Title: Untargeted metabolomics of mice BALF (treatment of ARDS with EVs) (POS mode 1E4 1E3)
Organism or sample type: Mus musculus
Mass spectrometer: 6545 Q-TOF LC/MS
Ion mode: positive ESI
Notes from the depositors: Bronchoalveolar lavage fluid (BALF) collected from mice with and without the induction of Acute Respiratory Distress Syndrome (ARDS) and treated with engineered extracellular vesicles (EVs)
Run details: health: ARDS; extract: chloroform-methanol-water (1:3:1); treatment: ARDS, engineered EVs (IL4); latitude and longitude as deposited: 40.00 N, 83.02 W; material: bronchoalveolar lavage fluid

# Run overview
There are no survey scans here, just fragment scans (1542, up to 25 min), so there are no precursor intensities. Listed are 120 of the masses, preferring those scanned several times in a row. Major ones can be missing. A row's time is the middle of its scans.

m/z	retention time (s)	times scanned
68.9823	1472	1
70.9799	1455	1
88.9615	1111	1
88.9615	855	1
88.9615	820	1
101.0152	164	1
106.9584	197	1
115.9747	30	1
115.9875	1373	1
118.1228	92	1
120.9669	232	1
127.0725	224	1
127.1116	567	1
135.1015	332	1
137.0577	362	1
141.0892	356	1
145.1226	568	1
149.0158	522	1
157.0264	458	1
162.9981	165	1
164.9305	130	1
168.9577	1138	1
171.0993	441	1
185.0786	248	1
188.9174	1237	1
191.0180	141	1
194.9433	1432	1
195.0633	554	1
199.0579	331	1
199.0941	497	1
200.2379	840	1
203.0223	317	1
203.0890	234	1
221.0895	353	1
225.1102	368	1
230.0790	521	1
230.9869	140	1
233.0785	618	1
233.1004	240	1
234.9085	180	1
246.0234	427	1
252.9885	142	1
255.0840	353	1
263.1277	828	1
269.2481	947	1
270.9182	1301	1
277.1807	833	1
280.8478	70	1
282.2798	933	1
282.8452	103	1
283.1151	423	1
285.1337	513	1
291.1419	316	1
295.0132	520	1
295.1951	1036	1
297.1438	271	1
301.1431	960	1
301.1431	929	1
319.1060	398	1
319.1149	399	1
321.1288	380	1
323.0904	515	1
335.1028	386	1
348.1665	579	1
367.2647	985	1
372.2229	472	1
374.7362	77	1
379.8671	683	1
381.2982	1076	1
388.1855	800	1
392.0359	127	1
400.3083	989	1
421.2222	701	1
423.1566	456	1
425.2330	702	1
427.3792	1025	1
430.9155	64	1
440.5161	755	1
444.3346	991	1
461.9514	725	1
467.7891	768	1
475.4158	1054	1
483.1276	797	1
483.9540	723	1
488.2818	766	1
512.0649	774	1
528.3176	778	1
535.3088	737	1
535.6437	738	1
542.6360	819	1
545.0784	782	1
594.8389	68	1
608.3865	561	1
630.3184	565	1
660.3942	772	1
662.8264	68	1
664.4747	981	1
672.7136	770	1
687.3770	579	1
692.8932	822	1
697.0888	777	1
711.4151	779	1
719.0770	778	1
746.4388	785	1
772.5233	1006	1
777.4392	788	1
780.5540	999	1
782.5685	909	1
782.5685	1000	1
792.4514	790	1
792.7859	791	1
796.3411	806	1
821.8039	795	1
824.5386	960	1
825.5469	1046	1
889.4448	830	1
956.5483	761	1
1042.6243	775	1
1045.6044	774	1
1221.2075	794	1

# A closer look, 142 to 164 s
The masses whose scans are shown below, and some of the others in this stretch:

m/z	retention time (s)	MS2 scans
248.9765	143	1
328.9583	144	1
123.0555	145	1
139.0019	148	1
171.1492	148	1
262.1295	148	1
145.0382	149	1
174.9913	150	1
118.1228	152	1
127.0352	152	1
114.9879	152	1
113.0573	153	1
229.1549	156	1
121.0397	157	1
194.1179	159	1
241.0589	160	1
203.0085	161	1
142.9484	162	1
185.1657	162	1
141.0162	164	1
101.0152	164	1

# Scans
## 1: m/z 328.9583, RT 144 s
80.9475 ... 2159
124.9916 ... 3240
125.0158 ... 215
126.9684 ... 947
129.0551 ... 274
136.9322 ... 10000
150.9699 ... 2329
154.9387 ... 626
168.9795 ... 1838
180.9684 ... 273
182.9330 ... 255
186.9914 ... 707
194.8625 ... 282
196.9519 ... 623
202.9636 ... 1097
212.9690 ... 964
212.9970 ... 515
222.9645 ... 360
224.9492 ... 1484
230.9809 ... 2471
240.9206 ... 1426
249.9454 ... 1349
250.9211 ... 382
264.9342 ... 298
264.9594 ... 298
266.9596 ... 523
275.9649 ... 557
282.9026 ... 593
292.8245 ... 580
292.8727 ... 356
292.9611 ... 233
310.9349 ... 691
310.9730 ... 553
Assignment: Reads as inorganic or metal-containing ion. Confidence 0.65.

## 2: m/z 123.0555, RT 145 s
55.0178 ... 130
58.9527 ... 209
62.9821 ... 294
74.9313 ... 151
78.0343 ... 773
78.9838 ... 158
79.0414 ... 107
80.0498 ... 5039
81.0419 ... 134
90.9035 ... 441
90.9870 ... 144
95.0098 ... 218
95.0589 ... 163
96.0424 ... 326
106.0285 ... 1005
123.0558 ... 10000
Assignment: Tentatively Nicotinamide, NC(=O)c1cccnc1 (C6H6N2O, [M+H]+). A better scan would help confirm this. Confidence 0.56.
Fragment ions:
  78.0343 C5H4N+ (CH3NO lost)
  80.0498 C5H6N+ (HNCO lost)
  106.0285 C6H4NO+ (NH3 lost)
  123.0558 C6H7N2O+ (precursor)
Candidates for C6H6N2O [M+H]+, with the chance of each:
  0.56 Nicotinamide, NC(=O)c1cccnc1
  0.07 Isonicotinamide, NC(=O)c1ccncc1
  0.37 none of these

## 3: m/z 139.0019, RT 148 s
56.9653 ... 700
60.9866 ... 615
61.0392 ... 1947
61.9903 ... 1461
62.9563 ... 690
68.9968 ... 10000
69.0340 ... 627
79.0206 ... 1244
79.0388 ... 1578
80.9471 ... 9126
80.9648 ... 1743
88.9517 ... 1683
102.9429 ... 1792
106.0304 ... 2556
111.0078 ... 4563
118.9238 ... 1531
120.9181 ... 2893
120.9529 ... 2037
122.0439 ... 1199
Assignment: Mass differences fit CO to 111.0078.

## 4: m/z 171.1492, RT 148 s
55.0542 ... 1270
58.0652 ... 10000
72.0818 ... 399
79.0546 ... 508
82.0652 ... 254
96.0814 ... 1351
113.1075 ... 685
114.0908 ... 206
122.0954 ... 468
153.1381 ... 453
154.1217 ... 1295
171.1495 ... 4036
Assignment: Likely formula C9H18N2O ([M+H]+, ion C9H19N2O+). Confidence 0.97.
Fragment ions:
  55.0542 C4H7+
  58.0652 C3H8N+
  79.0546 C6H7+
  96.0814 C6H10N+ (C3H9NO lost)
  113.1075 C6H13N2+ (C3H6O lost)
  153.1381 C9H17N2+ (H2O lost)
  171.1495 C9H19N2O+ (precursor)
Candidates for C9H18N2O [M+H]+, with the chance of each:
  0.38 CC1(C)CC(=NO)CC(C)(C)N1
  0.62 none of these

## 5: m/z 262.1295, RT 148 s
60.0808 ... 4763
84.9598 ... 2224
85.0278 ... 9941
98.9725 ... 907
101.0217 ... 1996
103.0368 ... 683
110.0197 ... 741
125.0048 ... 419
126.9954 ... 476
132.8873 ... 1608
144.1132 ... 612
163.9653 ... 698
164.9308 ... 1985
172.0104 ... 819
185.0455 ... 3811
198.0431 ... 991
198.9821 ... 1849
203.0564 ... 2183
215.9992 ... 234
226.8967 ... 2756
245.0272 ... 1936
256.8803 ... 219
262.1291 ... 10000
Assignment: CAR 4:1;O2, C11H19NO6, [M+H]+; acylcarnitine by its class-specific fragments. Only the carbons, unsaturation and extra oxygens of the chain are known.
Fragment ions:
  60.0808 C3H10N+
  85.0278 C4H5O2+
  185.0455 C8H9O5+
  262.1291 C11H20NO6+ (precursor)

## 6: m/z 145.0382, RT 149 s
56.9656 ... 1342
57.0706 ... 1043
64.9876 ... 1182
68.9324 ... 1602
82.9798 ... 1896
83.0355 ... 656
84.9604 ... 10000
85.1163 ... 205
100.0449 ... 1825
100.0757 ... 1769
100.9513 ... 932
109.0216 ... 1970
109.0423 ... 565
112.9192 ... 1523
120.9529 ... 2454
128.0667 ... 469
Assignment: Appears at about the same time as scan 2, and together they fit one molecule, C6H6N2O, as [M+H]+ there and [M+Na]+ here. From this scan alone: No confident match or formula.

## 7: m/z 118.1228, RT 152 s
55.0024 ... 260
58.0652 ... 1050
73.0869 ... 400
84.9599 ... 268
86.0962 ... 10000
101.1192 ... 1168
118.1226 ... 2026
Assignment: Ion formula C6H16NO+; adduct and structure open. Confidence 1.00.
Fragment ions:
  58.0652 C3H8N+ (C3H8O lost)
  86.0962 C5H12N+ (CH4O lost)
  118.1226 C6H16NO+ (precursor)
Candidates for C6H15NO [M+H]+, with the chance of each:
  0.11 N,N-diethylethanamine oxide, CC[N+]([O-])(CC)CC
  0.89 none of these

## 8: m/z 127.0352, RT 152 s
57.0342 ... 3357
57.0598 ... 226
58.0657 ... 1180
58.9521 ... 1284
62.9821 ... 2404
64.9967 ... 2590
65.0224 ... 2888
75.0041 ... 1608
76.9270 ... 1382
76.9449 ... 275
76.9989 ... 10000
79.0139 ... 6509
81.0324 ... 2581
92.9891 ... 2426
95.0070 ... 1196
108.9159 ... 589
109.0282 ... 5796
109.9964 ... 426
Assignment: Reads as magnesium adduct ion (MgC3H7N2O2+). Confidence 0.71.

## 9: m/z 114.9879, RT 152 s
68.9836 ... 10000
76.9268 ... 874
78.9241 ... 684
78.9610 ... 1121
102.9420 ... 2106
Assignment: Reads as inorganic or metal-containing ion. Confidence 0.80.

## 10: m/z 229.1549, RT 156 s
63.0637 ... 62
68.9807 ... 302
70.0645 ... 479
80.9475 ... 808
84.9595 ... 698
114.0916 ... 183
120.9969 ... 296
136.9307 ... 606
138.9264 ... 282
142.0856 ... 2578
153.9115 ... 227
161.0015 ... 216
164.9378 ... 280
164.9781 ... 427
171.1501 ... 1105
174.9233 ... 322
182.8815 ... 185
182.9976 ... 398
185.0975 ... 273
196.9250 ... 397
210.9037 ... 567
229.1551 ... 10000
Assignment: Best ion formula, uncertain: C11H21N2O3+. A better scan would help confirm this.

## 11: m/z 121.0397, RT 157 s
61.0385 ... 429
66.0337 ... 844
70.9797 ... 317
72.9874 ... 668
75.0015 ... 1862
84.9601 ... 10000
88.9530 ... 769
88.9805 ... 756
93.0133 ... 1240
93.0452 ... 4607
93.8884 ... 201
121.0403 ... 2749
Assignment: Ion formula C6H5N2O+; adduct and structure open. Much of the strong signal is not assigned to this ion.

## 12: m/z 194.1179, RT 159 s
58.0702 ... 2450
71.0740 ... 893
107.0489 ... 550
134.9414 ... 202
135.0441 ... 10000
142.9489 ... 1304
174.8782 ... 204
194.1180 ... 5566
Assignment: Ion formula C11H16NO2+; adduct and structure open. A better scan would help confirm this. Confidence 0.98.
Fragment ions:
  107.0489 C7H7O+ (C4H9NO lost)
  135.0441 C8H7O2+ (C3H9N lost)
  194.1180 C11H16NO2+ (precursor)
Candidates for C11H16NO2 [M]+, with the chance of each:
  0.47 (4-carboxyphenyl)methyl-trimethylazanium, C[N+](C)(C)Cc1ccc(C(=O)O)cc1
  0.04 (3-carboxyphenyl)methyl-trimethylazanium, C[N+](C)(C)Cc1cccc(C(=O)O)c1
  0.49 none of these

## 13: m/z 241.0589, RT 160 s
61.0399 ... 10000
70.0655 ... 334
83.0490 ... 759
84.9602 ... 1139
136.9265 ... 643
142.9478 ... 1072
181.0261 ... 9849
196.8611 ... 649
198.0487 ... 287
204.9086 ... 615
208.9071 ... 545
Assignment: Ranked ion formulas (unconfirmed): C6H14N2O6P+, score 0.12.

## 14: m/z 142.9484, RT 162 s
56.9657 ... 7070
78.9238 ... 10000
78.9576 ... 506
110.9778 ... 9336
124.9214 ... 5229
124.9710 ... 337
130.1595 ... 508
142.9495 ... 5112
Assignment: Reads as inorganic or metal-containing ion. Confidence 0.65.

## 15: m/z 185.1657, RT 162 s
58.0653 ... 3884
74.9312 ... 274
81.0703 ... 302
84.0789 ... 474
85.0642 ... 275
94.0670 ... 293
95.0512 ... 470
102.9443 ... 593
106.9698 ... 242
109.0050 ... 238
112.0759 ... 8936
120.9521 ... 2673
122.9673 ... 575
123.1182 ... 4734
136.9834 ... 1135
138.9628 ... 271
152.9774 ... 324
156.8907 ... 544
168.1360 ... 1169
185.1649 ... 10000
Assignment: Ion formula C10H21N2O+; adduct and structure open. A better scan would help confirm this. Confidence 0.96.
Fragment ions:
  58.0653 C3H8N+
  112.0759 C6H10NO+ (C4H11N lost)
  185.1649 C10H21N2O+ (precursor)

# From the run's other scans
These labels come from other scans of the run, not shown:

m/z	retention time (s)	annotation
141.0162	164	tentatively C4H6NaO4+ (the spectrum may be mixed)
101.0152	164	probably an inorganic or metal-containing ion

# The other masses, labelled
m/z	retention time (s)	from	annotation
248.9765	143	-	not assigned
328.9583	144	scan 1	probably an inorganic or metal-containing ion
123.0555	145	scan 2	tentatively Nicotinamide, C6H6N2O [M+H]+
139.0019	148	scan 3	not assigned
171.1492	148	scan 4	probably C9H18N2O [M+H]+
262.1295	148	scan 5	CAR 4:1;O2, C11H19NO6 [M+H]+
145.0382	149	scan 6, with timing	probably [M+Na]+ of the molecule that gives 123.0555 (tentatively Nicotinamide)
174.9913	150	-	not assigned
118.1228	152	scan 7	C6H16NO+
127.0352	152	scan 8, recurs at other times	probably a magnesium adduct ion (perhaps background, or a peak's tail)
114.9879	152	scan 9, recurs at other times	probably an inorganic or metal-containing ion (perhaps background, or a peak's tail)
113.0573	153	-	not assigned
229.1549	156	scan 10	tentatively C11H21N2O3+
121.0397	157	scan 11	probably C6H5N2O+ (the spectrum may be mixed)
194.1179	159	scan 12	probably C11H16NO2+
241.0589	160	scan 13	not assigned
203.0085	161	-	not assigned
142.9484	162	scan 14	probably an inorganic or metal-containing ion
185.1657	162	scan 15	probably C10H21N2O+

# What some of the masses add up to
- At 145 s, 2 masses probably come from one molecule, tentatively Nicotinamide (C6H6N2O): 123.0555 [M+H]+ and 145.0382 [M+Na]+.